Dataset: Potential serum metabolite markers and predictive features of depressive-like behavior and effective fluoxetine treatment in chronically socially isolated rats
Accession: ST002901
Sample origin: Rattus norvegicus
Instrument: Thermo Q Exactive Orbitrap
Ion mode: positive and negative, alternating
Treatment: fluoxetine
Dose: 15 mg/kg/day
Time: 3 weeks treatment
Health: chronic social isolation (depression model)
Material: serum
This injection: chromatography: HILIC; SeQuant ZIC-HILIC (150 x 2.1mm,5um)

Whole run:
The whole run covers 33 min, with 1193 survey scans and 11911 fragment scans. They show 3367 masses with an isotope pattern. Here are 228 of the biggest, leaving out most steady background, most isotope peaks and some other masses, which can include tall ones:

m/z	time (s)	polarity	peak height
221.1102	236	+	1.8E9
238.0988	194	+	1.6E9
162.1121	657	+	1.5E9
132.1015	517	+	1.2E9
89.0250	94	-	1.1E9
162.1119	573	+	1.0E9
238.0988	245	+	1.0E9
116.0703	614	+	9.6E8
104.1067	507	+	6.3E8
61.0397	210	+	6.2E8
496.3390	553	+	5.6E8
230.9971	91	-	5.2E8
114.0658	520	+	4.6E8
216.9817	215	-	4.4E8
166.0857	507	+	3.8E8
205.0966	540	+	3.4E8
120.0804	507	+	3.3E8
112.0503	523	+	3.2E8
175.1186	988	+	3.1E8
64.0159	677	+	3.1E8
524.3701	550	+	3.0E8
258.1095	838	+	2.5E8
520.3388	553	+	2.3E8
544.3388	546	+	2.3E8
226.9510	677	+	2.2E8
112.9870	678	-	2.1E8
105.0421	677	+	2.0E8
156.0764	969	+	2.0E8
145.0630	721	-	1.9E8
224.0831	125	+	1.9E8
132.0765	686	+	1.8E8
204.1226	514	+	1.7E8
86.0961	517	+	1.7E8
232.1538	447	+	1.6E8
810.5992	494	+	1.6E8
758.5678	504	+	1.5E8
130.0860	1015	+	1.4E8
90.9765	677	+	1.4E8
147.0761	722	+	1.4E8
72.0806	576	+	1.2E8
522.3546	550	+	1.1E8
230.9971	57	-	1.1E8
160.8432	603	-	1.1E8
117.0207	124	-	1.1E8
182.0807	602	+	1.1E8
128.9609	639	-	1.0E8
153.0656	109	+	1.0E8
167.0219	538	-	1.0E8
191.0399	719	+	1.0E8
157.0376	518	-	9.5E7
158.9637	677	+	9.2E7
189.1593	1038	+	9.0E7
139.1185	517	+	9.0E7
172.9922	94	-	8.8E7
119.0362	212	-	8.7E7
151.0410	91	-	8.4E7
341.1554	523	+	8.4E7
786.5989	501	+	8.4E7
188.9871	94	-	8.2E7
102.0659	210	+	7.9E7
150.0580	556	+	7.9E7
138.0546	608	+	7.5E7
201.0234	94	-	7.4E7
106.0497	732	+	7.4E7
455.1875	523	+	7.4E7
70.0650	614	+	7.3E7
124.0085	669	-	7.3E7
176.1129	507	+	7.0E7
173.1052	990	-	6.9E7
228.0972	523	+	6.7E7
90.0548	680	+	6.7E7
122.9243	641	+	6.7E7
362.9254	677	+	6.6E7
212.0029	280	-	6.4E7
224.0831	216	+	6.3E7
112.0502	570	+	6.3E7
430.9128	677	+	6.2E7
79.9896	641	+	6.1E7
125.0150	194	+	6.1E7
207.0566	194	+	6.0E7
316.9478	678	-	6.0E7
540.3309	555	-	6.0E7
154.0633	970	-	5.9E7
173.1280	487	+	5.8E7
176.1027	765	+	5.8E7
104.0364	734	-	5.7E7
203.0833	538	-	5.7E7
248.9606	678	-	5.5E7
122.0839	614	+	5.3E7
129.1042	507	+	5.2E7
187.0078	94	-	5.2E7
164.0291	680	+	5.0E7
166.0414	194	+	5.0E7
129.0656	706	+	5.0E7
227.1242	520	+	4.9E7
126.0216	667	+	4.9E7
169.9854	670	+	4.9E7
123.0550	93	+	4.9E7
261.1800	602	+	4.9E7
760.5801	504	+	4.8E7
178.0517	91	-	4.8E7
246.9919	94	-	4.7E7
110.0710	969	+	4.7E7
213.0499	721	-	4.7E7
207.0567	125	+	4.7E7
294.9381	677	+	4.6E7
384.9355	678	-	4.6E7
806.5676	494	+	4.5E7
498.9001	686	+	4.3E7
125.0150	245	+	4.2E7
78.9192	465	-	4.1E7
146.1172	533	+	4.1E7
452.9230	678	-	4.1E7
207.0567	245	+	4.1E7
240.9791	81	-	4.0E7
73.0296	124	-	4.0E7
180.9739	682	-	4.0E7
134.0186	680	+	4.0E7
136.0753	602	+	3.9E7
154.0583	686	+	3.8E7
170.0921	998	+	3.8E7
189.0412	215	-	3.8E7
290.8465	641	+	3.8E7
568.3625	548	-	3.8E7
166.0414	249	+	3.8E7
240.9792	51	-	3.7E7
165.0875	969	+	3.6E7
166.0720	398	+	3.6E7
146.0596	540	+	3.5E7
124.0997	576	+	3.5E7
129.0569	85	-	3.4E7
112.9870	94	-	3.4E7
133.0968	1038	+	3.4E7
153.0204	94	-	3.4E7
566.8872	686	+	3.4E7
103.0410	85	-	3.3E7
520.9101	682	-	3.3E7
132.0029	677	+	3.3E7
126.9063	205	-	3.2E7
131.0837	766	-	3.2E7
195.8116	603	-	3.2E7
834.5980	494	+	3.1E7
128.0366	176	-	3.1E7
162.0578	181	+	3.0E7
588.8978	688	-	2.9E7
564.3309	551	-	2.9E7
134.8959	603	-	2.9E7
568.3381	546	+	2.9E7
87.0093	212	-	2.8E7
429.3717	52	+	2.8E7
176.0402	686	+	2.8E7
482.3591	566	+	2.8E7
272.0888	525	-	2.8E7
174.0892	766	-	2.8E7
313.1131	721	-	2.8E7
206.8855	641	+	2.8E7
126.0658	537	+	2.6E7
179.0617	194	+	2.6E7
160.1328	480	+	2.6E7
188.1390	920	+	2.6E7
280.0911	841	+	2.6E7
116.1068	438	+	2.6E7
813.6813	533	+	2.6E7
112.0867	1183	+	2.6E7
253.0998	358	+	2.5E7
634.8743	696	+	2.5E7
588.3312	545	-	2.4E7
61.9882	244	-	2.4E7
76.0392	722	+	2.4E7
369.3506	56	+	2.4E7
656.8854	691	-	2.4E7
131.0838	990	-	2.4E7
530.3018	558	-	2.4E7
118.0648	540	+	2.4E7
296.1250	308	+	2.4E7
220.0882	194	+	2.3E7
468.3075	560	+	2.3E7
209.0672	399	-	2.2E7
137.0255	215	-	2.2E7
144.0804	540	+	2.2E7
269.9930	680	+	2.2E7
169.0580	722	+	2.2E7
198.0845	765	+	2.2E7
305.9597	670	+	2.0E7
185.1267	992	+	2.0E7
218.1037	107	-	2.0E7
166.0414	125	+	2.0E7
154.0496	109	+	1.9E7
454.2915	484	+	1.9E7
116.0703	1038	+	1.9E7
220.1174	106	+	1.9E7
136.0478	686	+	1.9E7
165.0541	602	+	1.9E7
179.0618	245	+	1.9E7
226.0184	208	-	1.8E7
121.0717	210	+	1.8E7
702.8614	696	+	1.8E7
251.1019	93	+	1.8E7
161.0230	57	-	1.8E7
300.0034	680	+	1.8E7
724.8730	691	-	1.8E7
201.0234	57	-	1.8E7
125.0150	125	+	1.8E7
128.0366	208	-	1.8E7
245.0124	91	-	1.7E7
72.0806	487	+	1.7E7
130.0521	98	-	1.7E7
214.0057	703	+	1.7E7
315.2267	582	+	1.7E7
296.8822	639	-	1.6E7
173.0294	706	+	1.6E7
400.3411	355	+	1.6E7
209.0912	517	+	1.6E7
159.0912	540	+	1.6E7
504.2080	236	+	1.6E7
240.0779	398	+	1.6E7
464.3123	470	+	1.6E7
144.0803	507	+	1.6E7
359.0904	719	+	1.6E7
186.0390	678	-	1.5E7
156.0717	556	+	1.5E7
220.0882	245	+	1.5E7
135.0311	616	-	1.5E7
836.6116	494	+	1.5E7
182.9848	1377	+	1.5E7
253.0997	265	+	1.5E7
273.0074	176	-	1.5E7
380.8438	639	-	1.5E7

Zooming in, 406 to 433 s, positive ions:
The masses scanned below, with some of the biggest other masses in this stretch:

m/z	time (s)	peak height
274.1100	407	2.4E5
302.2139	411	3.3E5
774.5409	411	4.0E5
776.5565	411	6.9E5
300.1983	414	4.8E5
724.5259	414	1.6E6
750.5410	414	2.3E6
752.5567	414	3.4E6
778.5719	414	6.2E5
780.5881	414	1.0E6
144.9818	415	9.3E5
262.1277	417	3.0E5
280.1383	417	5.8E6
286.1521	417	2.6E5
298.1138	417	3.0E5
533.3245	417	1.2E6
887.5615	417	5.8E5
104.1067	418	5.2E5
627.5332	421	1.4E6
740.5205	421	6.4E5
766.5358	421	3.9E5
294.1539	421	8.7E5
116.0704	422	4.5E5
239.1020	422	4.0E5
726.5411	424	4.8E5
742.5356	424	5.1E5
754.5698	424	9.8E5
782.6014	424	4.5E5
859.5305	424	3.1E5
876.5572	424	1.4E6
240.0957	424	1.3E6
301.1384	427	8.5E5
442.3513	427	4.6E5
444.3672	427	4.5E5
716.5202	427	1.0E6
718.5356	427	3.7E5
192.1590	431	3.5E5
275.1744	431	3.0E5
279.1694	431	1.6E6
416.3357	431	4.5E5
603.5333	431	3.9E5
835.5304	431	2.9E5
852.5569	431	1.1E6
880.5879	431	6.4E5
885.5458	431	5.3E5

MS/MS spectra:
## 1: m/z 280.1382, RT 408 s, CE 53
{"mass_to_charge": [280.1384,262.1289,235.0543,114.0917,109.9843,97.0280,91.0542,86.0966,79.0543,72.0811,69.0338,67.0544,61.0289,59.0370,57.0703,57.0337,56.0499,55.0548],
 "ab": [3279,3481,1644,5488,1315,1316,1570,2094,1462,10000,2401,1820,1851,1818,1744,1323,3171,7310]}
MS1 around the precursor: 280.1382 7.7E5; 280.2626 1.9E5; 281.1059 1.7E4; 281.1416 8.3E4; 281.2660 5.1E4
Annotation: Likely formula C11H21NO7 ([M+H]+, ion C11H22NO7+).
Peaks: 55.0548 C4H7+; 56.0499 C3H6N+; 57.0337 C3H5O+; 57.0703 C4H9+; 61.0289 C2H5O2+; 67.0544 C5H7+; 69.0338 C4H5O+; 72.0811 C4H10N+; 79.0543 C6H7+; 86.0966 C5H12N+; 91.0542 C7H7+; 97.0280 C5H5O2+; 114.0917 C6H12NO+; 262.1289 C11H20NO6+; 280.1384 C11H22NO7+ precursor
Structure candidates for C11H21NO7 [M+H]+, most likely first: CC(C)C(NC1OC(CO)C(O)C(O)C1O)C(=O)O: 0.14; CC(C)C(NC(C=O)C(O)C(O)C(O)CO)C(=O)O: 0.12; Fructosyl valine, CC(C)C(NC1(CO)OC(CO)C(O)C1O)C(=O)O: 0.04; CC(C)C(N)C(=O)OC(C=O)C(O)C(O)C(O)CO: 0.03; something else: 0.67

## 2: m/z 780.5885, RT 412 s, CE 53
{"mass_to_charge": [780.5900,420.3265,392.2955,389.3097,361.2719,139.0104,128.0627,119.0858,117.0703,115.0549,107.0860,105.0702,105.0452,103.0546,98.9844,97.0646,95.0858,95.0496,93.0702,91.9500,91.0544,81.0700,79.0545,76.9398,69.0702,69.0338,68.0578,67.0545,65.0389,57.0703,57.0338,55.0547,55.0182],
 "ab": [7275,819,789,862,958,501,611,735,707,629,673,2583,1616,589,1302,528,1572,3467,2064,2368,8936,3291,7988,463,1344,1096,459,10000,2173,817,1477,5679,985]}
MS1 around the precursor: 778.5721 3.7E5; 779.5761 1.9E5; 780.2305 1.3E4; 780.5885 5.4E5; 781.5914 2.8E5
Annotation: Tentative composition C45H83NO7P+.
Peaks: 55.0182 C3H3O+; 55.0547 C4H7+; 57.0338 C3H5O+; 57.0703 C4H9+; 65.0389 C5H5+; 67.0545 C5H7+; 69.0338 C4H5O+; 69.0702 C5H9+; 79.0545 C6H7+; 81.0700 C6H9+; 91.0544 C7H7+; 93.0702 C7H9+; 95.0496 C6H7O+; 95.0858 C7H11+; 97.0646 C6H9O+; 98.9844 H4O4P+; 103.0546 C8H7+; 105.0702 C8H9+; 107.0860 C8H11+; 115.0549 C9H7+; 117.0703 C9H9+; 119.0858 C9H11+; 392.2955 C27H38NO+; 420.3265 C29H42NO+; 780.5900 C45H83NO7P+ precursor

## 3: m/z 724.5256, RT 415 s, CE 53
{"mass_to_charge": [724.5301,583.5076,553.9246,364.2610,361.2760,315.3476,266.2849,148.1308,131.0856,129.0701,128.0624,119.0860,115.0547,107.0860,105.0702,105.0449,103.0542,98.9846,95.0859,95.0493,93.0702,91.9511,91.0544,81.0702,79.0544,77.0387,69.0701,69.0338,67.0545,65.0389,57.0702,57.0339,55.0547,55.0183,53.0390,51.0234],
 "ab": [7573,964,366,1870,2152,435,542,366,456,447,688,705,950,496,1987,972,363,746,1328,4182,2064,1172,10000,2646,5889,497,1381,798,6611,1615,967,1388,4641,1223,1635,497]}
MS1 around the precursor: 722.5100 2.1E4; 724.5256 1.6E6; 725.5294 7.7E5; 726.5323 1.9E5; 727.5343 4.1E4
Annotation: Likely formula C41H74NO7P ([M+H]+, ion C41H75NO7P+). Class: Glycerophospholipids.
Peaks: 51.0234 C4H3+; 53.0390 C4H5+; 55.0183 C3H3O+; 55.0547 C4H7+; 57.0339 C3H5O+; 57.0702 C4H9+; 65.0389 C5H5+; 67.0545 C5H7+; 69.0338 C4H5O+; 69.0701 C5H9+; 77.0387 C6H5+; 79.0544 C6H7+; 81.0702 C6H9+; 91.0544 C7H7+; 93.0702 C7H9+; 95.0493 C6H7O+; 95.0859 C7H11+; 98.9846 H4O4P+; 105.0702 C8H9+; 107.0860 C8H11+; 115.0547 C9H7+; 119.0860 C9H11+; 129.0701 C10H9+; 131.0856 C10H11+; 266.2849 C18H36N+; 364.2610 C18H39NO4P+; 724.5301 C41H75NO7P+ precursor

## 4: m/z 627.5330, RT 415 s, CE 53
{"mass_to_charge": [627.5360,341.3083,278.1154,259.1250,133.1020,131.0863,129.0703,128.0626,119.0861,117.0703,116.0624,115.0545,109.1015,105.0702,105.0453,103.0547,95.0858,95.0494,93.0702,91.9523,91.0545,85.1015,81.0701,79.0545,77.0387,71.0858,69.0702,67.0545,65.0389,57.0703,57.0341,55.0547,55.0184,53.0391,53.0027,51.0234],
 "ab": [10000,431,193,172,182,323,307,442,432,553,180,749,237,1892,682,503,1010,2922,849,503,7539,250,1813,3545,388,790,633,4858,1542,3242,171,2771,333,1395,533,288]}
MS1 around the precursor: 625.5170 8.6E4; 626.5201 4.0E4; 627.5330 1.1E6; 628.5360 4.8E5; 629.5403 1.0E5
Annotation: Tentative composition C41H71O4+. This spectrum alone may not be enough to confirm it.
Peaks: 53.0027 C3HO+; 53.0391 C4H5+; 55.0184 C3H3O+; 55.0547 C4H7+; 57.0703 C4H9+; 65.0389 C5H5+; 67.0545 C5H7+; 69.0702 C5H9+; 71.0858 C5H11+; 77.0387 C6H5+; 79.0545 C6H7+; 81.0701 C6H9+; 91.0545 C7H7+; 93.0702 C7H9+; 95.0494 C6H7O+; 95.0858 C7H11+; 103.0547 C8H7+; 105.0702 C8H9+; 115.0545 C9H7+; 117.0703 C9H9+; 119.0861 C9H11+; 129.0703 C10H9+; 131.0863 C10H11+; 627.5360 C41H71O4+ precursor

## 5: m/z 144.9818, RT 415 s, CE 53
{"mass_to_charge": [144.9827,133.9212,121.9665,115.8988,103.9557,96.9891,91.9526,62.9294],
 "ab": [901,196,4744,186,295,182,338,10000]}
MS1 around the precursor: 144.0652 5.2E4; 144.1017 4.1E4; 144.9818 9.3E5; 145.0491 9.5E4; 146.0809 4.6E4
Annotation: Reads as inorganic or metal-containing ion.

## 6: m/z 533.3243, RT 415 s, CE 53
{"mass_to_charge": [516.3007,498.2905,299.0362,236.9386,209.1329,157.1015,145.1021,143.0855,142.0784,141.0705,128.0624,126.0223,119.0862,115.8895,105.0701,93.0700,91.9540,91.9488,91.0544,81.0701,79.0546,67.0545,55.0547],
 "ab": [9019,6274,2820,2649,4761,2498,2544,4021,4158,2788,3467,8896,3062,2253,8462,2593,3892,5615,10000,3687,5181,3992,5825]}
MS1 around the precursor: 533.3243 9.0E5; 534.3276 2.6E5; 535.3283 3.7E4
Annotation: Likely formula C26H45NO7S ([M+NH4]+, ion C26H49N2O7S+).
Peaks: 55.0547 C4H7+; 67.0545 C5H7+; 79.0546 C6H7+; 81.0701 C6H9+; 91.0544 C7H7+; 93.0700 C7H9+; 105.0701 C8H9+; 119.0862 C9H11+; 126.0223 C2H8NO3S+; 128.0624 C10H8+•; 141.0705 C11H9+; 142.0784 C11H10+•; 143.0855 C11H11+; 145.1021 C11H13+; 157.1015 C12H13+; 498.2905 C26H44NO6S+; 516.3007 C26H46NO7S+
Structure candidates for C26H45NO7S [M+NH4]+, most likely first: CC(CCC(=O)O)C1CCC2C3C(O)CC4CC(NCCS(=O)(=O)O)CCC4(C)C3CC(O)C12C: 0.06; Taurocholic acid, CC(CCC(=O)NCCS(=O)(=O)O)C1CCC2C3C(O)CC4CC(O)CCC4(C)C3CC(O)C12C: 0.04; taurohyocholic acid, CC(CCC(=O)NCCS(=O)(=O)O)C1CCC2C3C(O)C(O)C4CC(O)CCC4(C)C3CCC12C: 0.03; something else: 0.87

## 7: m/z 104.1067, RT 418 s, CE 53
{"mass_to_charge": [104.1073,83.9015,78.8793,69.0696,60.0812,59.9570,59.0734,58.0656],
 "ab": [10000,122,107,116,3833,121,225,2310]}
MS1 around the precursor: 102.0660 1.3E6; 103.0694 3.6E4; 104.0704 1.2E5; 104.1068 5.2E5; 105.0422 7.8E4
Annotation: Tentatively Choline, C[N+](C)(C)CCO or a related isomer (C5H14NO, [M]+). Class: Organonitrogen compounds.
Peaks: 58.0656 C3H8N+; 60.0812 C3H10N+; 104.1073 C5H14NO+ precursor
Structure candidates for C5H14NO [M]+, most likely first: Choline, C[N+](C)(C)CCO: 0.47; something else: 0.53

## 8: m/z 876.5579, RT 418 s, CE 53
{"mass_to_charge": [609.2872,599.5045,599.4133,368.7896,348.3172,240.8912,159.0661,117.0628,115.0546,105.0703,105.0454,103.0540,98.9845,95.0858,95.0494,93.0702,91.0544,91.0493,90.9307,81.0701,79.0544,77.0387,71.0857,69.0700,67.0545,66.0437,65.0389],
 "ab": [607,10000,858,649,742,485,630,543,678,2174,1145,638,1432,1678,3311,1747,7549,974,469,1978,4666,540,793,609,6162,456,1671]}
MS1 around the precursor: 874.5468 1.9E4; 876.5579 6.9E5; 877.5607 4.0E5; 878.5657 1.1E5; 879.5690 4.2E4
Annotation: PI 36:4, C45H79O13P, [M+NH4]+; phosphatidylinositol by its class-specific fragments.
Peaks: 65.0389 C5H5+; 67.0545 C5H7+; 69.0700 C5H9+; 71.0857 C5H11+; 77.0387 C6H5+; 79.0544 C6H7+; 81.0701 C6H9+; 91.0544 C7H7+; 93.0702 C7H9+; 95.0494 C6H7O+; 95.0858 C7H11+; 98.9845 H4O4P+; 103.0540 C8H7+; 105.0703 C8H9+; 115.0546 C9H7+; 159.0661 C7H11O4+; 599.5045 C39H67O4+

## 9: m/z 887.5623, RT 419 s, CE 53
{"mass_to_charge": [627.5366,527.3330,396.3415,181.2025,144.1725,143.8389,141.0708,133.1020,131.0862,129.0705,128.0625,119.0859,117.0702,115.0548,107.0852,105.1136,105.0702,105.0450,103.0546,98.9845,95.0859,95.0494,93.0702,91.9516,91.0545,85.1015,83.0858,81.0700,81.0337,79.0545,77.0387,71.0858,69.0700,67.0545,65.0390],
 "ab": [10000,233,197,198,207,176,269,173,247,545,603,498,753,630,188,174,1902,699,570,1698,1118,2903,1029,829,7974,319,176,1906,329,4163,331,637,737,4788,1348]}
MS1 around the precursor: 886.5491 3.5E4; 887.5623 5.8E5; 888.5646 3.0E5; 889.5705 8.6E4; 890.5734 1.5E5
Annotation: Tentatively the lipid PI 38:4 (C47H83O13P, [M+H]+).
Peaks: 65.0390 C5H5+; 67.0545 C5H7+; 69.0700 C5H9+; 71.0858 C5H11+; 79.0545 C6H7+; 81.0700 C6H9+; 91.0545 C7H7+; 93.0702 C7H9+; 95.0494 C6H7O+; 95.0859 C7H11+; 98.9845 H4O4P+; 103.0546 C8H7+; 105.0702 C8H9+; 115.0548 C9H7+; 117.0702 C9H9+; 119.0859 C9H11+; 129.0705 C10H9+; 627.5366 C41H71O4+

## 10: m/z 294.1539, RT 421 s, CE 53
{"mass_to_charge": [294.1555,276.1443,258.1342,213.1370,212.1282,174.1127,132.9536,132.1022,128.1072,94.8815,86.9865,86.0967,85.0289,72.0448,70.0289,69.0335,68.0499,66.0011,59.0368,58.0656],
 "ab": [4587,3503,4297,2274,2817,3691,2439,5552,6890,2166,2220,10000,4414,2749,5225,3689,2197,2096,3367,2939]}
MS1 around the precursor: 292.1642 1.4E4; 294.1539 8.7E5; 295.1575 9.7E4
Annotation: Likely formula C12H23NO7 ([M+H]+, ion C12H24NO7+).
Peaks: 58.0656 C3H8N+; 68.0499 C4H6N+; 69.0335 C4H5O+; 70.0289 C3H4NO+; 72.0448 C3H6NO+; 85.0289 C4H5O2+; 86.0967 C5H12N+; 128.1072 C7H14NO+; 132.1022 C6H14NO2+; 174.1127 C8H16NO3+; 212.1282 C11H18NO3+; 258.1342 C12H20NO5+; 276.1443 C12H22NO6+; 294.1555 C12H24NO7+ precursor
Structure candidates for C12H23NO7 [M+H]+, most likely first: CC(C)CC(NC(C=O)C(O)C(O)C(O)CO)C(=O)O: 0.42; CC(C)CC(N)C(=O)OC1C(O)OC(CO)C(O)C1O: 0.03; CC(C)CC(N)C(=O)OC(C=O)C(O)C(O)C(O)CO: 0.03; something else: 0.52

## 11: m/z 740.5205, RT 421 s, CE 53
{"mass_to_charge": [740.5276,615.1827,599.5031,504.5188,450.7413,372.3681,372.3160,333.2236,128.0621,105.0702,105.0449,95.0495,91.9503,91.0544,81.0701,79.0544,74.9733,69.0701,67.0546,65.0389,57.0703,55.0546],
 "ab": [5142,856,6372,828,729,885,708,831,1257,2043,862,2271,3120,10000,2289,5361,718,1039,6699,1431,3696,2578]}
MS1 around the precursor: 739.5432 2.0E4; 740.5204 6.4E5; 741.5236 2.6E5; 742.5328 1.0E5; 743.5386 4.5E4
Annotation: phosphatidylethanolamine; PE 36:4; C41H74NO8P; [M+H]+.
Peaks: 55.0546 C4H7+; 57.0703 C4H9+; 65.0389 C5H5+; 67.0546 C5H7+; 69.0701 C5H9+; 79.0544 C6H7+; 81.0701 C6H9+; 91.0544 C7H7+; 95.0495 C6H7O+; 105.0702 C8H9+; 599.5031 C39H67O4+; 740.5276 C41H75NO8P+ precursor

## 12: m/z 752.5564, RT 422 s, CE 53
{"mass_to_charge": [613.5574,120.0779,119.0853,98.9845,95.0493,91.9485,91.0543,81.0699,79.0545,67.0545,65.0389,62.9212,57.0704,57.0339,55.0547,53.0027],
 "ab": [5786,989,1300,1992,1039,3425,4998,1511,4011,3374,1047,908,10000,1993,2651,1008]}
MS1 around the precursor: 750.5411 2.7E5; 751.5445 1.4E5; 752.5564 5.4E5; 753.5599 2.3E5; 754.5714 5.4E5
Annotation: Composition C43H79NO7P+; not identified further. Class: Glycerophospholipids. This scan alone may not settle the call.
Peaks: 53.0027 C3HO+; 55.0547 C4H7+; 57.0339 C3H5O+; 57.0704 C4H9+; 65.0389 C5H5+; 67.0545 C5H7+; 79.0545 C6H7+; 81.0699 C6H9+; 91.0543 C7H7+; 95.0493 C6H7O+; 98.9845 H4O4P+; 119.0853 C9H11+; 613.5574 C41H73O3+

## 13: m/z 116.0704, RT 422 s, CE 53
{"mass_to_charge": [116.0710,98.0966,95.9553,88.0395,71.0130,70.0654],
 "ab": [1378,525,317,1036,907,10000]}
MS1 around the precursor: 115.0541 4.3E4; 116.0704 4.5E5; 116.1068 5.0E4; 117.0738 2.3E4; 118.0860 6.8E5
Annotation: Likely formula C5H9NO2 ([M+H]+, ion C5H10NO2+). Class: Carboxylic acids and derivatives.
Peaks: 70.0654 C4H8N+; 71.0130 C3H3O2+; 88.0395 C3H6NO2+; 116.0710 C5H10NO2+ precursor
Structure candidates for C5H9NO2 [M+H]+, most likely first: Proline, O=C(O)C1CCCN1: 0.41; something else: 0.59

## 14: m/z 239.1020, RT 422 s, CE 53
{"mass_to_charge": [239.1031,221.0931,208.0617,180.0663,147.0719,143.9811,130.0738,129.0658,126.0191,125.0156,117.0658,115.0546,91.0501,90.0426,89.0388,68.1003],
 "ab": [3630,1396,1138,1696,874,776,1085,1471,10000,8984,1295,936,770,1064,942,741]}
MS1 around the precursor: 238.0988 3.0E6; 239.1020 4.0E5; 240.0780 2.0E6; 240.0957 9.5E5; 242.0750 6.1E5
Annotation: Composition C13H17ClNO+; not identified further. The selected precursor is its M+1 isotope peak.

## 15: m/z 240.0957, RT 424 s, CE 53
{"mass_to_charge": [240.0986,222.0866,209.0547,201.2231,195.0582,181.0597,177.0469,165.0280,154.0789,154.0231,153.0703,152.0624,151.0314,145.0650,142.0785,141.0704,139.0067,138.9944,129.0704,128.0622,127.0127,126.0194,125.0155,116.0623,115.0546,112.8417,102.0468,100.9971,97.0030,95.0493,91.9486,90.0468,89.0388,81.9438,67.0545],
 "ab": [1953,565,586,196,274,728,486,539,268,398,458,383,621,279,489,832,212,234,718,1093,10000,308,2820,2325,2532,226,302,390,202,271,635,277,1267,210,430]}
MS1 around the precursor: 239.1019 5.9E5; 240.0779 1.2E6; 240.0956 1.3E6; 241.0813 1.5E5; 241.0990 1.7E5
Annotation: Composition C13H17ClNO+; not identified further. Class: Benzene and substituted derivatives. The selected precursor is its M+2 isotope peak.

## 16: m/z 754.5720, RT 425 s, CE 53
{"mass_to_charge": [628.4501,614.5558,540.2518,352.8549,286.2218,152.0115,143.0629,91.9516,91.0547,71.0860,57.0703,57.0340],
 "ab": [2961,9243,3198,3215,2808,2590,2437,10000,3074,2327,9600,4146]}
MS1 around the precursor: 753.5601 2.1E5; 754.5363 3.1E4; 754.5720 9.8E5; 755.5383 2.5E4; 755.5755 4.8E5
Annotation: Formula: undetermined. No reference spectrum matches.

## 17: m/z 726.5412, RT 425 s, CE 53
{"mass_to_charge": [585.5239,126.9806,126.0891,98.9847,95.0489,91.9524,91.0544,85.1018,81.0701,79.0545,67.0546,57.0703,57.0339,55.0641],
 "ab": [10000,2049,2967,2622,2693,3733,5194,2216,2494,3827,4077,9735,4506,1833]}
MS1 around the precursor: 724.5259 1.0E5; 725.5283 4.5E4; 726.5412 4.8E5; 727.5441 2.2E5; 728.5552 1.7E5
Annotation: Tentative composition C41H77NO7P+. Class: Glycerophospholipids.
Peaks: 57.0339 C3H5O+; 57.0703 C4H9+; 67.0546 C5H7+; 79.0545 C6H7+; 81.0701 C6H9+; 85.1018 C6H13+; 91.0544 C7H7+; 95.0489 C6H7O+; 98.9847 H4O4P+; 585.5239 C39H69O3+

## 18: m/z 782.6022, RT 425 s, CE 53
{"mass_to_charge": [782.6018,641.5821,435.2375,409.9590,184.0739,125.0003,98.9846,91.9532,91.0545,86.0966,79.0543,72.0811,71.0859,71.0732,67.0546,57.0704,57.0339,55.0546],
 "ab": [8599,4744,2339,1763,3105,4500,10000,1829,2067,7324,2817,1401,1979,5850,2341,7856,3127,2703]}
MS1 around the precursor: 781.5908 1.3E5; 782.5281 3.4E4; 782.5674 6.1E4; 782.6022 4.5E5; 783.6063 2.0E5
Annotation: Formula: undetermined. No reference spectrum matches.

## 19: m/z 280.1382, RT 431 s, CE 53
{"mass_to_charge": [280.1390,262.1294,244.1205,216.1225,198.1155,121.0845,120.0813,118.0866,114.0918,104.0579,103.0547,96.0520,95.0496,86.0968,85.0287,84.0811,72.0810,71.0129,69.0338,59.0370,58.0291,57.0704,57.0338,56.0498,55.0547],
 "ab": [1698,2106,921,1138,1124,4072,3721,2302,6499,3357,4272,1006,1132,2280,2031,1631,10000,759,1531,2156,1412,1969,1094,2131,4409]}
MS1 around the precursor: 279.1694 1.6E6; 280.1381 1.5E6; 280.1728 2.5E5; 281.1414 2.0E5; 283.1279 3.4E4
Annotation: Likely formula C11H21NO7 ([M+H]+, ion C11H22NO7+).
Peaks: 55.0547 C4H7+; 56.0498 C3H6N+; 57.0338 C3H5O+; 57.0704 C4H9+; 58.0291 C2H4NO+; 69.0338 C4H5O+; 71.0129 C3H3O2+; 72.0810 C4H10N+; 84.0811 C5H10N+; 85.0287 C4H5O2+; 86.0968 C5H12N+; 95.0496 C6H7O+; 103.0547 C8H7+; 114.0918 C6H12NO+; 118.0866 C5H12NO2+; 120.0813 C8H10N+; 262.1294 C11H20NO6+; 280.1390 C11H22NO7+ precursor
Structure candidates for C11H21NO7 [M+H]+, most likely first: CC(C)C(NC1OC(CO)C(O)C(O)C1O)C(=O)O: 0.15; CC(C)C(NC(C=O)C(O)C(O)C(O)CO)C(=O)O: 0.12; Fructosyl valine, CC(C)C(NC1(CO)OC(CO)C(O)C1O)C(=O)O: 0.04; CC(C)C(N)C(=O)OC(C=O)C(O)C(O)C(O)CO: 0.03; something else: 0.66

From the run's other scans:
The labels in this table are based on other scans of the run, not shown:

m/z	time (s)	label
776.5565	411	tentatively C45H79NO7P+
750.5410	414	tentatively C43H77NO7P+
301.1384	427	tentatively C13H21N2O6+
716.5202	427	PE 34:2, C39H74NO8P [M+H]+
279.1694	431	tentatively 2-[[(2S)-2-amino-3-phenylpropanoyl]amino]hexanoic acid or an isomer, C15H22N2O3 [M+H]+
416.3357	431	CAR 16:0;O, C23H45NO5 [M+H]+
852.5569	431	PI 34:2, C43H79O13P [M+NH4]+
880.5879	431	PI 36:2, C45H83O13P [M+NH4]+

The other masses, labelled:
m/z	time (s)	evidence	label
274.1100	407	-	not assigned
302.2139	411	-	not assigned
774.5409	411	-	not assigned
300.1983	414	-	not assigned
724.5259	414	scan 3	probably C41H74NO7P [M+H]+
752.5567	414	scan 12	probably C43H79NO7P+
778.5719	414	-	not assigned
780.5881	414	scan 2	tentatively C45H83NO7P+
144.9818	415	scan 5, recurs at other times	probably an inorganic or metal-containing ion (perhaps background, or a peak's tail)
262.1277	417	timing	probably [M+H-H2O]+ of the molecule that gives 280.1383 (C11H21NO7)
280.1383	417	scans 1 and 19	probably C11H21NO7 [M+H]+
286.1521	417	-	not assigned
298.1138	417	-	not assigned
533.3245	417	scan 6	probably C26H45NO7S [M+NH4]+
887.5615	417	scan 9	tentatively PI 38:4, C47H83O13P [M+H]+
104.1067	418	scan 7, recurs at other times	tentatively Choline or an isomer, C5H14NO [M]+ (perhaps background, or a peak's tail)
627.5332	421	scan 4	tentatively C41H71O4+
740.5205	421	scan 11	PE 36:4, C41H74NO8P [M+H]+
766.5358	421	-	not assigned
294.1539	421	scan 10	probably C12H23NO7 [M+H]+
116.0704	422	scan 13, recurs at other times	probably C5H9NO2 [M+H]+ (perhaps background, or a peak's tail)
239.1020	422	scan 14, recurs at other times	perhaps an isotope peak of C13H17ClNO+ (perhaps background, or a peak's tail)
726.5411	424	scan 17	tentatively C41H77NO7P+
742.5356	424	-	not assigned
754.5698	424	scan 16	not assigned
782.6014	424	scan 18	not assigned
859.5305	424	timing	probably [M+H]+ of the molecule that gives 876.5572 (PI 36:4)
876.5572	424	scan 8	PI 36:4, C45H79O13P [M+NH4]+
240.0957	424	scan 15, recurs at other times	perhaps an isotope peak of C13H17ClNO+ (perhaps background, or a peak's tail)
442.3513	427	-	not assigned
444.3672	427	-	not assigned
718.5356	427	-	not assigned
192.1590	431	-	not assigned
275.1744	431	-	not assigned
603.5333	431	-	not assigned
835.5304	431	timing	probably [M+H]+ of the molecule that gives 852.5569 (PI 34:2)
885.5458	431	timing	probably [M+Na]+ of the molecule that gives 880.5879 (PI 36:2)

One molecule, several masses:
- At 417 s, 2 masses probably come from one molecule, C11H21NO7: 280.1383 [M+H]+ and 262.1277 [M+H-H2O]+.
- At 424 s, 2 masses probably come from one molecule, PI 36:4 (C45H79O13P): 876.5572 [M+NH4]+ and 859.5305 [M+H]+.
- At 431 s, 2 masses probably come from one molecule, PI 34:2 (C43H79O13P): 852.5569 [M+NH4]+ and 835.5304 [M+H]+.
- At 431 s, 2 masses probably come from one molecule, PI 36:2 (C45H83O13P): 880.5879 [M+NH4]+ and 885.5458 [M+Na]+.